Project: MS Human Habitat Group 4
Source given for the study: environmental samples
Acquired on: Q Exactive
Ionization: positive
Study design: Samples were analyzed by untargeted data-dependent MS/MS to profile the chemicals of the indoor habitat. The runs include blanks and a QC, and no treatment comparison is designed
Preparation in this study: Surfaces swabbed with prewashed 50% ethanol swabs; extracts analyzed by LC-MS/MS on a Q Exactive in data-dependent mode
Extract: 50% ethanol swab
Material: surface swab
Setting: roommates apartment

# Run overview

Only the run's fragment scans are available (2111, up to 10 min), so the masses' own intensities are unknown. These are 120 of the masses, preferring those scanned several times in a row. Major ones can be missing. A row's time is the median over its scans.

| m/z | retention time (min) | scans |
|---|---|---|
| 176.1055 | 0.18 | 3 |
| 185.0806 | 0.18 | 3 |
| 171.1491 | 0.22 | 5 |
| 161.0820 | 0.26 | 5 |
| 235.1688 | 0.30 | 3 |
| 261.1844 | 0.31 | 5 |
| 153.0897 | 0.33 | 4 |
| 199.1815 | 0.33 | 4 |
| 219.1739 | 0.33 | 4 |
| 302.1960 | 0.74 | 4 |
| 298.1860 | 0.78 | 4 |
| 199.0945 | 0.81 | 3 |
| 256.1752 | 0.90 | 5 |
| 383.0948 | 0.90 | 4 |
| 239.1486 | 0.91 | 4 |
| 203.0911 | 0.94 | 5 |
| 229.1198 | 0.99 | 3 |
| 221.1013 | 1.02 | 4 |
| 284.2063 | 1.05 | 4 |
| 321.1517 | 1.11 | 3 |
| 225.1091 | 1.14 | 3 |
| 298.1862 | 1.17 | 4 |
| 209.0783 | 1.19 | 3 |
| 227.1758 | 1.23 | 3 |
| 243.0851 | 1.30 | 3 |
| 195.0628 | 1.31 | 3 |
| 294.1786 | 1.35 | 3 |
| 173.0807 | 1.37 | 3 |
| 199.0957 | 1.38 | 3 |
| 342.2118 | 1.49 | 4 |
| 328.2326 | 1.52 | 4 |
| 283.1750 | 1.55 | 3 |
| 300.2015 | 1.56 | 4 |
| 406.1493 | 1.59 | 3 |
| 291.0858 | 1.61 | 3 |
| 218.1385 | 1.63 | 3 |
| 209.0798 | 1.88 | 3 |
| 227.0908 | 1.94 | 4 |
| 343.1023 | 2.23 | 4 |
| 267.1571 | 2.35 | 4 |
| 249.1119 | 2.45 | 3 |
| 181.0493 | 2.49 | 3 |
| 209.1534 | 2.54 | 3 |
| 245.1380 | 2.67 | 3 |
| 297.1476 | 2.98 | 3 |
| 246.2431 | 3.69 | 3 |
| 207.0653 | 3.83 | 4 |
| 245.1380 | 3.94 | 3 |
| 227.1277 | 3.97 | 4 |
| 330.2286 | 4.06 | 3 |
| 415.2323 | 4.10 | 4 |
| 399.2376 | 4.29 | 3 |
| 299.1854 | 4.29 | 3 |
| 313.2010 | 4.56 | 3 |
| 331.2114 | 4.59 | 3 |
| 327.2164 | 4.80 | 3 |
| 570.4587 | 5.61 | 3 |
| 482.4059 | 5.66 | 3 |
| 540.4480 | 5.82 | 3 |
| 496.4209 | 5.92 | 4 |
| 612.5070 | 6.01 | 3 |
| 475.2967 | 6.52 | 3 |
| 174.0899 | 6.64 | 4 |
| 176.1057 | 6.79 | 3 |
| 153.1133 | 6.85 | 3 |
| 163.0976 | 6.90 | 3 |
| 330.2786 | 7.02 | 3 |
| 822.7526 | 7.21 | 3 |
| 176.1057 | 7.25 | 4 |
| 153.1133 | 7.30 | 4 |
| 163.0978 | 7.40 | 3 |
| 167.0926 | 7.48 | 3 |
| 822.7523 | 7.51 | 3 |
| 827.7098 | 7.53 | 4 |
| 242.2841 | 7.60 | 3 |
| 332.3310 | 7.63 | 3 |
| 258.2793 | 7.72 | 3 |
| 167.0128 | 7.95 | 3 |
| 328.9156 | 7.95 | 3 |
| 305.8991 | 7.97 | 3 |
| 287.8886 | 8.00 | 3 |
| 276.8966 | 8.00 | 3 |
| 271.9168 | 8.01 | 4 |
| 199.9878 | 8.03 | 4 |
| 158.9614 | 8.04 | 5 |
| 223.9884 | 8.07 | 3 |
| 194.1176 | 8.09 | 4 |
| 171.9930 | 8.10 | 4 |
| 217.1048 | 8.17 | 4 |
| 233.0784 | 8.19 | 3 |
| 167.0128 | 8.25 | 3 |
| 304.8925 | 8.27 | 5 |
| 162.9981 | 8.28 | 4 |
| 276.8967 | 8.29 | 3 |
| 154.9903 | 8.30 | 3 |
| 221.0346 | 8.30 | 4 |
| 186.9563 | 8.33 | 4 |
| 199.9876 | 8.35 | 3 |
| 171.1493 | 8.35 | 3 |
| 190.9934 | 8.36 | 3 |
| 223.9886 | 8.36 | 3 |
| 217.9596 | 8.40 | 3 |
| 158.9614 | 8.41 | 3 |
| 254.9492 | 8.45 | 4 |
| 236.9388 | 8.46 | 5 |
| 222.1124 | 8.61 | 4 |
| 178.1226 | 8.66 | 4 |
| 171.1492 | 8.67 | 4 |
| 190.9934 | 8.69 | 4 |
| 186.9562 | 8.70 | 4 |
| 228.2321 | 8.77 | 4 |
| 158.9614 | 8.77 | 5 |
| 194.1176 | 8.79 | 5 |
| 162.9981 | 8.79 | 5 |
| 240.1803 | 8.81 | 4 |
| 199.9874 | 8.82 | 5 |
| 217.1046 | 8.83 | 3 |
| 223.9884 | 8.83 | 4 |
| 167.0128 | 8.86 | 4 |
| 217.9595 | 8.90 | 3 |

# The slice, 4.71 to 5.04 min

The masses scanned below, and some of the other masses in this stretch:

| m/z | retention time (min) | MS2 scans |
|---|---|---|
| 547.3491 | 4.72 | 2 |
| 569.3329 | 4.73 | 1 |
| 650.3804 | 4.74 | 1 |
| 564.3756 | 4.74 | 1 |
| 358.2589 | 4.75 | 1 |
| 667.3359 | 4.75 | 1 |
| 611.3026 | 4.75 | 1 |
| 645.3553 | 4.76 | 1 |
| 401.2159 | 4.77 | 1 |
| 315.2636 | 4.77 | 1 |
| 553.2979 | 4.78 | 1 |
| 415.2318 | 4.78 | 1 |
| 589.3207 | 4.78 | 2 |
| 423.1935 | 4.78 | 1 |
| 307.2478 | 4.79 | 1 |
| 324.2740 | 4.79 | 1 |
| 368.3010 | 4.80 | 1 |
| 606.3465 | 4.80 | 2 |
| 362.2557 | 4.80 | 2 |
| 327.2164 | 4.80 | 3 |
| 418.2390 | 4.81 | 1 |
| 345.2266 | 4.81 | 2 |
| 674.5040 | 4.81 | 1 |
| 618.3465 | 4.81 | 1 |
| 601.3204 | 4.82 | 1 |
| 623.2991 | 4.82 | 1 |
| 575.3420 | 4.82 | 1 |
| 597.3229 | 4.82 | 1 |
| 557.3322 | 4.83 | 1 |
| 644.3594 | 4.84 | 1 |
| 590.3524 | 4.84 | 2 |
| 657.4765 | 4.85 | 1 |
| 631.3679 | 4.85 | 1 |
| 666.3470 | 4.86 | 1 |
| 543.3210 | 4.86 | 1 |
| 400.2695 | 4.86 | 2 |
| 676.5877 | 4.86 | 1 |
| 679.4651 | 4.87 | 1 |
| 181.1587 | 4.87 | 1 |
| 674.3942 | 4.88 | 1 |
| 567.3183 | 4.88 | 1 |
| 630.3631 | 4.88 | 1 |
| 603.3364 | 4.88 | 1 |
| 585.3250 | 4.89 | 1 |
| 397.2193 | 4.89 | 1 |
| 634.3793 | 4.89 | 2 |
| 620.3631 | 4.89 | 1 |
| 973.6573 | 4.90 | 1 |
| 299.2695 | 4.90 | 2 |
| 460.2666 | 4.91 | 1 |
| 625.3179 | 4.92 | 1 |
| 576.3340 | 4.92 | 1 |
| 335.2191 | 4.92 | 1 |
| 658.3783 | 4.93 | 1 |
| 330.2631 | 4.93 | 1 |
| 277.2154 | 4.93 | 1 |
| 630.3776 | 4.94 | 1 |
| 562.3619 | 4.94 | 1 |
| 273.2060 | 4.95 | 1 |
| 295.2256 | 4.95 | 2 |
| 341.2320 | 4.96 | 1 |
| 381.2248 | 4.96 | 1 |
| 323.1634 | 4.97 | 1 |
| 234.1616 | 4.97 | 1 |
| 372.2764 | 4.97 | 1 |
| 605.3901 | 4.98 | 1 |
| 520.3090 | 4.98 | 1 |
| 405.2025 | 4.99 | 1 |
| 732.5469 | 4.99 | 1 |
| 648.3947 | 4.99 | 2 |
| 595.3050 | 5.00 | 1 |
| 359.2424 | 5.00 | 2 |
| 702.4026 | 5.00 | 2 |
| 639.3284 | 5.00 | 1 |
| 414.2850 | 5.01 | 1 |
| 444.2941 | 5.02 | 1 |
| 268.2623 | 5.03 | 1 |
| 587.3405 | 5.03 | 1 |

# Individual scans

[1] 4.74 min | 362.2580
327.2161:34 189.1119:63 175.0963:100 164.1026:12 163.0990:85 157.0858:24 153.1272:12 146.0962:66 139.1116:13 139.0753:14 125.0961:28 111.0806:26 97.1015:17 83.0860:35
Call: Fragments with one fitting formula: 146.0962 C10H12N+, 125.0961 C8H13O+, 111.0806 C7H11O+, 97.1015 C7H13+, 83.0860 C6H11+.

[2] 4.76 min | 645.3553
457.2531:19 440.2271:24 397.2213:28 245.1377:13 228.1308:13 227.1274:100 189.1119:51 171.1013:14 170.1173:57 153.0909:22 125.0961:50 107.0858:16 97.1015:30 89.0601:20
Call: Fragments with one fitting formula: 125.0961 C8H13O+, 107.0858 C8H11+, 97.1015 C7H13+, 89.0601 C4H9O2+. Often a marker: 89.0601 (polyethylene glycol unit); isomers are possible.

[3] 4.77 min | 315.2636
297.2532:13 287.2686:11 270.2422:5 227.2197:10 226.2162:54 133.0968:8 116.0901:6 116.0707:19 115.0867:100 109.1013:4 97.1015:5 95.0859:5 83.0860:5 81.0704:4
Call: Ion C17H35N2O3+, likely [M+H]+ of C17H34N2O3; structure open.
Peak formulas, by exact mass:
- 297.2532 C17H33N2O2+ loss of H2O
- 287.2686 C16H35N2O2+ loss of CO
- 270.2422 C16H32NO2+ loss of CH3NO
- 226.2162 C14H28NO+ loss of C3H7NO2
- 116.0707 C5H10NO2+ loss of C12H25NO
- 115.0867 C5H11N2O+
- 109.1013 C8H13+
- 97.1015 C7H13+
- 95.0859 C7H11+
- 83.0860 C6H11+
- 81.0704 C6H9+

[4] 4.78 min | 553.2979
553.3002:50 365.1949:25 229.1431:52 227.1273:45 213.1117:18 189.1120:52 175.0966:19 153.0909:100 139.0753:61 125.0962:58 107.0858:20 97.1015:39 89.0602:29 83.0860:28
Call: Tentative formulas, best first: C29H45O10+, score 0.57; C27H46NaO10+, score 0.13. Assuming C29H45O10+: peaks explained: 365.1949 C20H29O6+, 229.1431 C12H21O4+, 227.1273 C12H19O4+, 213.1117 C11H17O4+, 189.1120 C9H17O4+, 175.0966 C8H15O4+, 153.0909 C9H13O2+, 139.0753 C8H11O2+, 125.0962 C8H13O+, 107.0858 C8H11+, 97.1015 C7H13+, 89.0602 C4H9O2+, 83.0860 C6H11+.

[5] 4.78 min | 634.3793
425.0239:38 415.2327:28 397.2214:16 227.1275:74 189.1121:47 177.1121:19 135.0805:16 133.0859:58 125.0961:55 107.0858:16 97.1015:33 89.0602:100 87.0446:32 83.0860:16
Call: Ion C31H56NO12+, likely [M+NH4]+ of C31H52O12; structure open. A better scan would help confirm this.
Peak formulas, by exact mass:
- 415.2327 C21H35O8+
- 397.2214 C21H33O7+
- 227.1275 C12H19O4+
- 189.1121 C9H17O4+
- 177.1121 C8H17O4+
- 135.0805 C9H11O+
- 125.0961 C8H13O+
- 107.0858 C8H11+
- 97.1015 C7H13+
- 89.0602 C4H9O2+
- 87.0446 C4H7O2+
- 83.0860 C6H11+

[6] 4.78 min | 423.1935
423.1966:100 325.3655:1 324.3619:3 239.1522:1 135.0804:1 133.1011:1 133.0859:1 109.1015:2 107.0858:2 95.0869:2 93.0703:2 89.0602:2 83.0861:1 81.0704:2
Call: Fragments with one fitting formula: 135.0804 C9H11O+, 109.1015 C8H13+, 107.0858 C8H11+, 93.0703 C7H9+, 89.0602 C4H9O2+, 83.0861 C6H11+, 81.0704 C6H9+. Often a marker: 89.0602 (polyethylene glycol unit); isomers are possible.

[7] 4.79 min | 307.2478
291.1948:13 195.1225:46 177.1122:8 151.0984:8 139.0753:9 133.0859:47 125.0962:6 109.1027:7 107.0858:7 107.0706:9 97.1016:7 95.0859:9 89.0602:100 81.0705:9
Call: Ion C16H35O5+, likely [M+H]+ of C16H34O5; structure open.
Ranked candidates for C16H34O5 [M+H]+:
- CCCCCCCCOCCOCCOCCOCCO (0.34)
- not listed (0.66)
Peak formulas, by exact mass:
- 195.1225 C8H19O5+ loss of C8H16
- 177.1122 C8H17O4+ loss of C8H18O
- 139.0753 C8H11O2+
- 125.0962 C8H13O+
- 107.0858 C8H11+
- 107.0706 C4H11O3+
- 97.1016 C7H13+
- 95.0859 C7H11+
- 89.0602 C4H9O2+
- 81.0705 C6H9+

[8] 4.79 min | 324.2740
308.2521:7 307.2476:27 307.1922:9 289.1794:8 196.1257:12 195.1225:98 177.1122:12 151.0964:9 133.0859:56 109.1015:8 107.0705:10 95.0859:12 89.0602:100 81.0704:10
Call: Elutes with scan 7, and the two masses fit one molecule, C16H34O5, as [M+H]+ there and [M+NH4]+ here. Tentatively CCCCCCCCOCCOCCOCCOCCO (C16H34O5, [M+NH4]+).
Ranked candidates for C16H34O5 [M+NH4]+:
- CCCCCCCCOCCOCCOCCOCCO (0.62)
- not listed (0.38)
Peak formulas, by exact mass:
- 307.2476 C16H35O5+ loss of NH3
- 195.1225 C8H19O5+ loss of C8H19N
- 177.1122 C8H17O4+
- 151.0964 C6H15O4+ loss of C10H23NO
- 109.1015 C8H13+
- 107.0705 C4H11O3+
- 95.0859 C7H11+
- 89.0602 C4H9O2+
- 81.0704 C6H9+

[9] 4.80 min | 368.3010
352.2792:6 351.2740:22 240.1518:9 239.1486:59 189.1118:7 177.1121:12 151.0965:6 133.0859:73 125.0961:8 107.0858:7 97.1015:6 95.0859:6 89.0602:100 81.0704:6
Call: Ion C18H42NO6+, likely [M+NH4]+ of C18H38O6; structure open.
Ranked candidates for C18H38O6 [M+NH4]+:
- 3,6,9,12,15-Pentaoxatricosan-1-ol, CCCCCCCCOCCOCCOCCOCCOCCO (0.36)
- not listed (0.64)
Peak formulas, by exact mass:
- 351.2740 C18H39O6+ loss of NH3
- 239.1486 C10H23O6+ loss of C8H19N
- 189.1118 C9H17O4+
- 177.1121 C8H17O4+
- 151.0965 C6H15O4+
- 125.0961 C8H13O+
- 107.0858 C8H11+
- 97.1015 C7H13+
- 95.0859 C7H11+
- 89.0602 C4H9O2+
- 81.0704 C6H9+

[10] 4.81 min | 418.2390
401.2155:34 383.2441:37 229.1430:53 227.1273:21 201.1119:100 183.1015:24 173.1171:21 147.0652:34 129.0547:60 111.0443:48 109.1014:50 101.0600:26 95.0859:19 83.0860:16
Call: Fragments with one fitting formula: 129.0547 C6H9O3+, 111.0443 C6H7O2+, 109.1014 C8H13+, 101.0600 C5H9O2+, 95.0859 C7H11+, 83.0860 C6H11+. Tentative formulas, best first: C18H37NNaO8+, score 0.10.

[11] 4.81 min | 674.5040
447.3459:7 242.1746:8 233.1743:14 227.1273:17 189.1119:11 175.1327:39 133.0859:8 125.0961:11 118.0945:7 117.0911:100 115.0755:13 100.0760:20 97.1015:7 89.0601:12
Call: Tentatively PPG (11), CC(O)COC(C)COC(C)COC(C)COC(C)COC(C)COC(C)COC(C)COC(C)COC(C)COC(C)CO (C33H68O12, [M+NH4]+). A better scan would help confirm this.
Ranked candidates for C33H68O12 [M+NH4]+:
- PPG (11), CC(O)COC(C)COC(C)COC(C)COC(C)COC(C)COC(C)COC(C)COC(C)COC(C)COC(C)CO (0.64)
- not listed (0.36)
Peak formulas, by exact mass:
- 242.1746 C13H24NO3+
- 233.1743 C12H25O4+
- 227.1273 C12H19O4+
- 189.1119 C9H17O4+
- 175.1327 C9H19O3+
- 125.0961 C8H13O+
- 117.0911 C6H13O2+
- 115.0755 C6H11O2+
- 97.1015 C7H13+
- 89.0601 C4H9O2+

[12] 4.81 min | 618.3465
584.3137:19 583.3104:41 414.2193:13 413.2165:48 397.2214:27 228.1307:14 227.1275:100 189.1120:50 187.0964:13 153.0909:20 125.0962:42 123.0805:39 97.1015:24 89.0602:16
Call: Ion formula probably C30H52NO12+. This ion alone may not settle the call.
Peak formulas, by exact mass:
- 583.3104 C30H47O11+ loss of H2O + NH3
- 413.2165 C21H33O8+
- 397.2214 C21H33O7+
- 227.1275 C12H19O4+
- 189.1120 C9H17O4+
- 187.0964 C9H15O4+
- 153.0909 C9H13O2+
- 125.0962 C8H13O+
- 123.0805 C8H11O+
- 97.1015 C7H13+
- 89.0602 C4H9O2+

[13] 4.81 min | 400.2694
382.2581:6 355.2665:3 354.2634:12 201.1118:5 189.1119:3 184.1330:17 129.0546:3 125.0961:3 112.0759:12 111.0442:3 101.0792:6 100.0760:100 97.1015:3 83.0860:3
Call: Ion C21H38NO6+, likely [M+H]+ of C21H37NO6; structure open.
Peak formulas, by exact mass:
- 382.2581 C21H36NO5+ loss of H2O
- 354.2634 C20H36NO4+ loss of CH2O2
- 201.1118 C10H17O4+ loss of C11H21NO2
- 184.1330 C10H18NO2+
- 112.0759 C6H10NO+
- 100.0760 C5H10NO+

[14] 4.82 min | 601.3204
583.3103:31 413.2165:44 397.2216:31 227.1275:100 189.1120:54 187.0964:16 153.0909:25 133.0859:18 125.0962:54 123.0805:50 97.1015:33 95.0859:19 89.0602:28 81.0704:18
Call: Ion C30H49O12+, likely [M+H]+ of C30H48O12; structure open.
Peak formulas, by exact mass:
- 583.3103 C30H47O11+ loss of H2O
- 413.2165 C21H33O8+ loss of C9H16O4
- 397.2216 C21H33O7+
- 227.1275 C12H19O4+
- 189.1120 C9H17O4+
- 187.0964 C9H15O4+
- 153.0909 C9H13O2+
- 125.0962 C8H13O+
- 123.0805 C8H11O+
- 97.1015 C7H13+
- 95.0859 C7H11+
- 89.0602 C4H9O2+
- 81.0704 C6H9+

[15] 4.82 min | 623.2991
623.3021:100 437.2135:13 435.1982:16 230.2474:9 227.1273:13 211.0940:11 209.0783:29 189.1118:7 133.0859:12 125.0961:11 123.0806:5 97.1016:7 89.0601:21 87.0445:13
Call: Fragments with one fitting formula: 125.0961 C8H13O+, 123.0806 C8H11O+, 97.1016 C7H13+, 89.0601 C4H9O2+, 87.0445 C4H7O2+. Often a marker: 89.0601 (polyethylene glycol unit); isomers are possible.

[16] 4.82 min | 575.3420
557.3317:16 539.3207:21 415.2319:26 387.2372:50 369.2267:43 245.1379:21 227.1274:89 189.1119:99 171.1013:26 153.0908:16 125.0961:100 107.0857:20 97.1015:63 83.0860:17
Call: Ion formula probably C29H51O11+.
Peak formulas, by exact mass:
- 557.3317 C29H49O10+ loss of H2O
- 539.3207 C29H47O9+ loss of 2 H2O
- 415.2319 C21H35O8+ loss of C8H16O3
- 387.2372 C20H35O7+ loss of C9H16O4
- 369.2267 C20H33O6+
- 245.1379 C12H21O5+
- 227.1274 C12H19O4+
- 189.1119 C9H17O4+
- 171.1013 C9H15O3+
- 153.0908 C9H13O2+
- 125.0961 C8H13O+
- 107.0857 C8H11+
- 97.1015 C7H13+
- 83.0860 C6H11+

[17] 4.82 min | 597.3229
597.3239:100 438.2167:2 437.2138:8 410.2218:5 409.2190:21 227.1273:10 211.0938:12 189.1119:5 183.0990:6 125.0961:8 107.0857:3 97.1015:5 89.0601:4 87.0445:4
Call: Ion formula probably C29H50NaO11+.
Peak formulas, by exact mass:
- 597.3239 C29H50NaO11+ (precursor)
- 437.2138 C21H34NaO8+ loss of C8H16O3
- 409.2190 C20H34NaO7+ loss of C9H16O4
- 227.1273 C12H19O4+
- 211.0938 C9H16NaO4+
- 189.1119 C9H17O4+
- 183.0990 C8H16NaO3+
- 125.0961 C8H13O+
- 107.0857 C8H11+
- 97.1015 C7H13+
- 89.0601 C4H9O2+
- 87.0445 C4H7O2+

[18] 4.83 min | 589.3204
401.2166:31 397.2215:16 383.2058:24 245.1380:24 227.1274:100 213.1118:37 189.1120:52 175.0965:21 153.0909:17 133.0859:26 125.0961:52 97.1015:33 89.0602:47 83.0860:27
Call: Ion formula probably C29H49O12+.
Peak formulas, by exact mass:
- 401.2166 C20H33O8+ loss of C9H16O4
- 397.2215 C21H33O7+ loss of C8H16O5
- 383.2058 C20H31O7+
- 245.1380 C12H21O5+
- 227.1274 C12H19O4+
- 213.1118 C11H17O4+
- 189.1120 C9H17O4+
- 175.0965 C8H15O4+
- 153.0909 C9H13O2+
- 125.0961 C8H13O+
- 97.1015 C7H13+
- 89.0602 C4H9O2+
- 83.0860 C6H11+

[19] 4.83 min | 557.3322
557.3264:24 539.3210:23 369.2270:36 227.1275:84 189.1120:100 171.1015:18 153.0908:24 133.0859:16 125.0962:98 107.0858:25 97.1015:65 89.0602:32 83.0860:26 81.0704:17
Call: Ion formula C29H49O10+; adduct and structure open. This ion alone may not settle the call.
Peak formulas, by exact mass:
- 557.3264 C29H49O10+ (precursor)
- 539.3210 C29H47O9+ loss of H2O
- 369.2270 C20H33O6+ loss of C9H16O4
- 227.1275 C12H19O4+
- 189.1120 C9H17O4+
- 171.1015 C9H15O3+
- 153.0908 C9H13O2+
- 125.0962 C8H13O+
- 107.0858 C8H11+
- 97.1015 C7H13+
- 89.0602 C4H9O2+
- 83.0860 C6H11+
- 81.0704 C6H9+

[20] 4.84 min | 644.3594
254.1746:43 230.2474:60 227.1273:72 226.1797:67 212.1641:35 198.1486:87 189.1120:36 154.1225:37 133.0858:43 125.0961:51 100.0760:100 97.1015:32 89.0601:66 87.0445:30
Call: Fragments with one fitting formula: 125.0961 C8H13O+, 100.0760 C5H10NO+, 97.1015 C7H13+, 89.0601 C4H9O2+, 87.0445 C4H7O2+. Often a marker: 89.0601 (polyethylene glycol unit); isomers are possible.

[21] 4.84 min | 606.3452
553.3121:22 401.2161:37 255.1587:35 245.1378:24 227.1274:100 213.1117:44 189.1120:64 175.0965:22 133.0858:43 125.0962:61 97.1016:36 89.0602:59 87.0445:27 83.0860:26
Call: Ion formula probably C29H52NO12+. A better scan would help confirm this.
Peak formulas, by exact mass:
- 401.2161 C20H33O8+
- 255.1587 C14H23O4+
- 245.1378 C12H21O5+
- 227.1274 C12H19O4+
- 213.1117 C11H17O4+
- 189.1120 C9H17O4+
- 175.0965 C8H15O4+
- 125.0962 C8H13O+
- 97.1016 C7H13+
- 89.0602 C4H9O2+
- 87.0445 C4H7O2+
- 83.0860 C6H11+

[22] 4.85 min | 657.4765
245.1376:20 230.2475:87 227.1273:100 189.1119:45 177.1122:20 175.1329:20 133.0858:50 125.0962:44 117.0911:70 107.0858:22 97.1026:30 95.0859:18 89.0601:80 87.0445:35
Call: Comes out with scan 11, and the two masses fit one molecule, C33H68O12, as [M+NH4]+ there and [M+H]+ here. So this ion is probably C33H69O12+.
Peak formulas, by exact mass:
- 245.1376 C12H21O5+
- 227.1273 C12H19O4+
- 189.1119 C9H17O4+
- 177.1122 C8H17O4+
- 175.1329 C9H19O3+
- 125.0962 C8H13O+
- 117.0911 C6H13O2+
- 107.0858 C8H11+
- 95.0859 C7H11+
- 89.0601 C4H9O2+
- 87.0445 C4H7O2+

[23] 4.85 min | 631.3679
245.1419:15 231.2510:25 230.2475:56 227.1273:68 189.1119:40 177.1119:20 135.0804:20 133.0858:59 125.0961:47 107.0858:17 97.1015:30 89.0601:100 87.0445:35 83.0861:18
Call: Fragments with one fitting formula: 125.0961 C8H13O+, 107.0858 C8H11+, 97.1015 C7H13+, 89.0601 C4H9O2+, 87.0445 C4H7O2+, 83.0861 C6H11+. Often a marker: 89.0601 (polyethylene glycol unit); isomers are possible.

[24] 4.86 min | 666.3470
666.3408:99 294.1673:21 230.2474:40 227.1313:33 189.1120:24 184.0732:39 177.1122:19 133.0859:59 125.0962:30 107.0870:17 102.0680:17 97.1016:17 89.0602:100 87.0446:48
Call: Fragments with one fitting formula: 125.0962 C8H13O+, 97.1016 C7H13+, 89.0602 C4H9O2+, 87.0446 C4H7O2+. Often a marker: 89.0602 (polyethylene glycol unit); isomers are possible. Tentative formulas, best first: C34H52NO12+, score 0.37.

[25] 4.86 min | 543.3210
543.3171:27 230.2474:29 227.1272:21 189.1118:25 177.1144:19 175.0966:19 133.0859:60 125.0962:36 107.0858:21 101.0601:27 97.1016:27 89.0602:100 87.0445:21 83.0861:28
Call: Fragments with one fitting formula: 125.0962 C8H13O+, 107.0858 C8H11+, 101.0601 C5H9O2+, 97.1016 C7H13+, 89.0602 C4H9O2+, 87.0445 C4H7O2+, 83.0861 C6H11+. Often a marker: 89.0602 (polyethylene glycol unit); isomers are possible.

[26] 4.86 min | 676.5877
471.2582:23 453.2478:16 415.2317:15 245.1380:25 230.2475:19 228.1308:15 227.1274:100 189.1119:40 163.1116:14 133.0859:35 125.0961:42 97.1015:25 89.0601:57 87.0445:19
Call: Fragments with one fitting formula: 125.0961 C8H13O+, 97.1015 C7H13+, 89.0601 C4H9O2+, 87.0445 C4H7O2+. Often a marker: 89.0601 (polyethylene glycol unit); isomers are possible.

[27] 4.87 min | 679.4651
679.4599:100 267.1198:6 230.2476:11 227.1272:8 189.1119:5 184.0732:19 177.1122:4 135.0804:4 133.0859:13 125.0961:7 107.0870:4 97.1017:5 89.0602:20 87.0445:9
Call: Fragments with one fitting formula: 125.0961 C8H13O+, 97.1017 C7H13+, 89.0602 C4H9O2+, 87.0445 C4H7O2+. Often a marker: 89.0602 (polyethylene glycol unit); isomers are possible.

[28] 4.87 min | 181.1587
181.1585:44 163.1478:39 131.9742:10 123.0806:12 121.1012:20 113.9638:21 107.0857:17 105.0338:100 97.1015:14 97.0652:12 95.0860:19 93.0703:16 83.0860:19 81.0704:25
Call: Ion formula C12H21O+; adduct and structure open. May be an in-source fragment.
Peak formulas, by exact mass:
- 181.1585 C12H21O+ (precursor)
- 163.1478 C12H19+ loss of H2O
- 123.0806 C8H11O+ loss of C4H10
- 121.1012 C9H13+ loss of C3H8O
- 107.0857 C8H11+ loss of C4H10O
- 97.1015 C7H13+ loss of C5H8O
- 97.0652 C6H9O+ loss of C6H12
- 95.0860 C7H11+ loss of C5H10O
- 93.0703 C7H9+ loss of C5H12O
- 83.0860 C6H11+ loss of C6H10O
- 81.0704 C6H9+ loss of C6H12O

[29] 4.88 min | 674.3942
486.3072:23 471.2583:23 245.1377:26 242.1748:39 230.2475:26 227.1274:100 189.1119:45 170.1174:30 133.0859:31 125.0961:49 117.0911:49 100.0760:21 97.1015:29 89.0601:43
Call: Fragments with one fitting formula: 125.0961 C8H13O+, 117.0911 C6H13O2+, 100.0760 C5H10NO+, 97.1015 C7H13+, 89.0601 C4H9O2+. Often a marker: 89.0601 (polyethylene glycol unit); isomers are possible.

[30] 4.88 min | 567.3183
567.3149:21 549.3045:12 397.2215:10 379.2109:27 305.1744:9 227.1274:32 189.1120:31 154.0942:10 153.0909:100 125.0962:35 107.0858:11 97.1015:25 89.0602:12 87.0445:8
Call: Tentative formulas, best first: C30H47O10+, score 0.61. Assuming C30H47O10+: assigned ions: 549.3045 C30H45O9+, 397.2215 C21H33O7+, 379.2109 C21H31O6+, 305.1744 C18H25O4+, 227.1274 C12H19O4+, 189.1120 C9H17O4+, 153.0909 C9H13O2+, 125.0962 C8H13O+, 107.0858 C8H11+, 97.1015 C7H13+, 89.0602 C4H9O2+, 87.0445 C4H7O2+.

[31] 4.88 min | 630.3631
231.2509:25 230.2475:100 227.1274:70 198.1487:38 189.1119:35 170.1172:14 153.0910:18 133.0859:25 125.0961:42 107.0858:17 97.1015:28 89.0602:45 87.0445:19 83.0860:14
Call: Tentative formulas, best first: C35H52NO9+, score 0.60. Assuming C35H52NO9+: fragment formulas: 230.2475 C14H32NO+, 227.1274 C12H19O4+, 198.1487 C11H20NO2+, 189.1119 C9H17O4+, 170.1172 C9H16NO2+, 153.0910 C9H13O2+, 125.0961 C8H13O+, 107.0858 C8H11+, 97.1015 C7H13+, 87.0445 C4H7O2+, 83.0860 C6H11+.

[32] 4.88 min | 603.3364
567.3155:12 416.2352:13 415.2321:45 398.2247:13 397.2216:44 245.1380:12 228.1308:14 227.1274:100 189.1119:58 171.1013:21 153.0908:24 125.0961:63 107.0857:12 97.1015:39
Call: Ion formula probably C30H51O12+.
Peak formulas, by exact mass:
- 567.3155 C30H47O10+ loss of 2 H2O
- 415.2321 C21H35O8+ loss of C9H16O4
- 397.2216 C21H33O7+
- 245.1380 C12H21O5+
- 227.1274 C12H19O4+
- 189.1119 C9H17O4+
- 171.1013 C9H15O3+
- 153.0908 C9H13O2+
- 125.0961 C8H13O+
- 107.0857 C8H11+
- 97.1015 C7H13+

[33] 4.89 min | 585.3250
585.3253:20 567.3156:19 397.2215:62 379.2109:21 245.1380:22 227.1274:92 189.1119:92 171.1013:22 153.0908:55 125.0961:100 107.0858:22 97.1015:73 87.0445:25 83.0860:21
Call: Ion formula probably C30H49O11+.
Peak formulas, by exact mass:
- 585.3253 C30H49O11+ (precursor)
- 567.3156 C30H47O10+ loss of H2O
- 397.2215 C21H33O7+ loss of C9H16O4
- 379.2109 C21H31O6+
- 245.1380 C12H21O5+
- 227.1274 C12H19O4+
- 189.1119 C9H17O4+
- 171.1013 C9H15O3+
- 153.0908 C9H13O2+
- 125.0961 C8H13O+
- 107.0858 C8H11+
- 97.1015 C7H13+
- 87.0445 C4H7O2+
- 83.0860 C6H11+

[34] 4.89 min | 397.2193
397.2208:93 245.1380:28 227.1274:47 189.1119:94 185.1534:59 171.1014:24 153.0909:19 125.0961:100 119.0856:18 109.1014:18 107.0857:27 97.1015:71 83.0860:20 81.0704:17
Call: Fragments with one fitting formula: 125.0961 C8H13O+, 119.0856 C9H11+, 109.1014 C8H13+, 107.0857 C8H11+, 97.1015 C7H13+, 83.0860 C6H11+, 81.0704 C6H9+. Tentative formulas, best first: C19H34NaO7+, score 0.21.

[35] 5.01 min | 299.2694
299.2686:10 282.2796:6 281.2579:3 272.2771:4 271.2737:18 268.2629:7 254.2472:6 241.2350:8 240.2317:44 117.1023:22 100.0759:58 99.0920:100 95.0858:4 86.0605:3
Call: Ion C17H35N2O2+, likely [M+H]+ of C17H34N2O2; structure open.
Ranked candidates for C17H34N2O2 [M+H]+:
- CCCCCCCCCCCC(=O)NCCCN(C)C=O (in silico) (0.08)
- CCCCCCCCCCCC(=O)NCCCCNC=O (in silico) (0.03)
- not listed (0.89)
Peak formulas, by exact mass:
- 299.2686 C17H35N2O2+ (precursor)
- 271.2737 C16H35N2O+ loss of CO
- 254.2472 C16H32NO+ loss of CH3NO
- 240.2317 C15H30NO+ loss of C2H5NO
- 117.1023 C5H13N2O+ loss of C12H22O
- 100.0759 C5H10NO+ loss of C12H25NO
- 99.0920 C5H11N2+
- 95.0858 C7H11+

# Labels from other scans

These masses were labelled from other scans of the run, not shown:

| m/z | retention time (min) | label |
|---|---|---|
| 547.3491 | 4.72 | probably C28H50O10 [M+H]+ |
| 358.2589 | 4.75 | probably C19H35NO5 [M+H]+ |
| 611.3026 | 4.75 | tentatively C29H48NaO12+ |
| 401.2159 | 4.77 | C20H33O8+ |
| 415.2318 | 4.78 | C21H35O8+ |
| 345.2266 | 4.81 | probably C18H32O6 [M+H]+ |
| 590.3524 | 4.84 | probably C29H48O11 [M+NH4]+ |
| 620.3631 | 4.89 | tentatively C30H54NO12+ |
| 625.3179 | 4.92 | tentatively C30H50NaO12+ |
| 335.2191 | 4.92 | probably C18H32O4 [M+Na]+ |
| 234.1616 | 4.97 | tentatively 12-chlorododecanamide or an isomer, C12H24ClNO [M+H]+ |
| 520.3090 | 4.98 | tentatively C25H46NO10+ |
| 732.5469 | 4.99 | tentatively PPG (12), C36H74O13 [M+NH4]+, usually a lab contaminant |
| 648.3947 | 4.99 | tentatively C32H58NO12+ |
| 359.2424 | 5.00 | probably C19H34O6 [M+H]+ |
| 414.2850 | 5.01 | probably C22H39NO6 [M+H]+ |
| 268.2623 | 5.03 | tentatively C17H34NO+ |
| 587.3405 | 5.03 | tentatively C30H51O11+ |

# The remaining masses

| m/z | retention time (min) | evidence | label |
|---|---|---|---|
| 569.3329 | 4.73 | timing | probably [M+Na]+ of the molecule that gives 547.3491 (C28H50O10) |
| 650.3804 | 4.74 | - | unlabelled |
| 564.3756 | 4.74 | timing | probably [M+NH4]+ of the molecule that gives 547.3491 (C28H50O10) |
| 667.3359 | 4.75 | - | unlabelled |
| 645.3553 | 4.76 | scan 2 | unlabelled |
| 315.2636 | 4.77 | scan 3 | probably C17H34N2O3 [M+H]+ |
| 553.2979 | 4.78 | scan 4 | unlabelled |
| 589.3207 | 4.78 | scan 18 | tentatively C29H49O12+ |
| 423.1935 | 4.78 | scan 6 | unlabelled |
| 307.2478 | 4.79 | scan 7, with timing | probably [M+H]+ of the molecule that gives 324.2740 (tentatively CCCCCCCCOCCOCCOCCOCCO), usually a lab contaminant |
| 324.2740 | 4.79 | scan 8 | tentatively CCCCCCCCOCCOCCOCCOCCO, C16H34O5 [M+NH4]+, usually a lab contaminant |
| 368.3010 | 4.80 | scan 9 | probably C18H38O6 [M+NH4]+ |
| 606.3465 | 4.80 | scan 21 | tentatively C29H52NO12+ |
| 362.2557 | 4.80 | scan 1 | unlabelled |
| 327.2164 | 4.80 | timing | probably [M+H-H2O]+ of the molecule that gives 345.2266 (C18H32O6) |
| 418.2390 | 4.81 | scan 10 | unlabelled |
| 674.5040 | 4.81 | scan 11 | tentatively PPG (11), C33H68O12 [M+NH4]+, usually a lab contaminant |
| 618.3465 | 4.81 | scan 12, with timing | probably [M+NH4]+ of the molecule that gives 601.3204 (C30H48O12) |
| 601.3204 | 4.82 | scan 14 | probably C30H48O12 [M+H]+ |
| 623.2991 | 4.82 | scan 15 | unlabelled |
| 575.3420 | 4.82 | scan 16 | tentatively C29H51O11+ |
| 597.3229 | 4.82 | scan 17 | tentatively C29H50NaO11+ |
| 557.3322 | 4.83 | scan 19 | probably C29H49O10+ |
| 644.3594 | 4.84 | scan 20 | unlabelled |
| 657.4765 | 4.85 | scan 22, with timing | probably [M+H]+ of the molecule that gives 674.5040 (tentatively PPG (11)), usually a lab contaminant |
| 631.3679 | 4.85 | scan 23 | unlabelled |
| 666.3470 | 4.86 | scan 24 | unlabelled |
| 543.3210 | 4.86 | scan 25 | unlabelled |
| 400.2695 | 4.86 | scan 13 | probably C21H37NO6 [M+H]+ |
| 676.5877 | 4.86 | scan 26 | unlabelled |
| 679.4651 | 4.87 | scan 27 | unlabelled |
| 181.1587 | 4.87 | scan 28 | C12H21O+ |
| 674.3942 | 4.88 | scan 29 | unlabelled |
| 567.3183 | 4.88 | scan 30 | unlabelled |
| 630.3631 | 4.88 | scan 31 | unlabelled |
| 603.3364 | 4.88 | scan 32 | tentatively C30H51O12+ |
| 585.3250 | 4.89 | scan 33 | tentatively C30H49O11+ |
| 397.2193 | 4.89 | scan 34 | unlabelled |
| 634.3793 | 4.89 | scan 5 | probably C31H52O12 [M+NH4]+ |
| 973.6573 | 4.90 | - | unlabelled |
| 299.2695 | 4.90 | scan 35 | probably C17H34N2O2 [M+H]+ |
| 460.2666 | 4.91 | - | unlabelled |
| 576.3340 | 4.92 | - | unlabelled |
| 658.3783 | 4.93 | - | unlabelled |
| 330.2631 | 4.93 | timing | probably [M+NH4]+ of the molecule that gives 335.2191 (C18H32O4) |
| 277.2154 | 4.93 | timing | probably [M+H-2H2O]+ of the molecule that gives 335.2191 (C18H32O4) |
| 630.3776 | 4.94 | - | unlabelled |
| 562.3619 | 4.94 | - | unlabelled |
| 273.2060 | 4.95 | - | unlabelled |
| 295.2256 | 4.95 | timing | probably [M+H-H2O]+ of the molecule that gives 335.2191 (C18H32O4) |
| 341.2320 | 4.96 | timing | probably [M+H-H2O]+ of the molecule that gives 359.2424 (C19H34O6) |
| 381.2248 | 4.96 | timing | probably [M+Na]+ of the molecule that gives 359.2424 (C19H34O6) |
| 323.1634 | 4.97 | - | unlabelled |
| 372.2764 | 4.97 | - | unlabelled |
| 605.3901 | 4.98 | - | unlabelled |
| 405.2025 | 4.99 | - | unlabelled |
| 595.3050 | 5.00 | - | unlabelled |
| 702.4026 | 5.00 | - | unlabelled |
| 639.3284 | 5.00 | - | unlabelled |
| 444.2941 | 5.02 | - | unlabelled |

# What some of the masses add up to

- At 4.72 min, 3 masses probably come from one molecule, C28H50O10: 547.3491 [M+H]+, 569.3329 [M+Na]+ and 564.3756 [M+NH4]+.
- At 4.79 min, 2 masses probably come from one molecule, tentatively CCCCCCCCOCCOCCOCCOCCO (C16H34O5), usually a lab contaminant: 324.2740 [M+NH4]+ and 307.2478 [M+H]+.
- At 4.81 min, 2 masses probably come from one molecule, C18H32O6: 345.2266 [M+H]+ and 327.2164 [M+H-H2O]+.
- At 4.81 min, 2 masses probably come from one molecule, tentatively PPG (11) (C33H68O12), usually a lab contaminant: 674.5040 [M+NH4]+ and 657.4765 [M+H]+.
- At 4.82 min, 2 masses probably come from one molecule, C30H48O12: 601.3204 [M+H]+ and 618.3465 [M+NH4]+.
- At 4.92 min, 4 masses probably come from one molecule, C18H32O4: 335.2191 [M+Na]+, 330.2631 [M+NH4]+, 295.2256 [M+H-H2O]+ and 277.2154 [M+H-2H2O]+.
- At 5.00 min, 3 masses probably come from one molecule, C19H34O6: 359.2424 [M+H]+, 381.2248 [M+Na]+ and 341.2320 [M+H-H2O]+.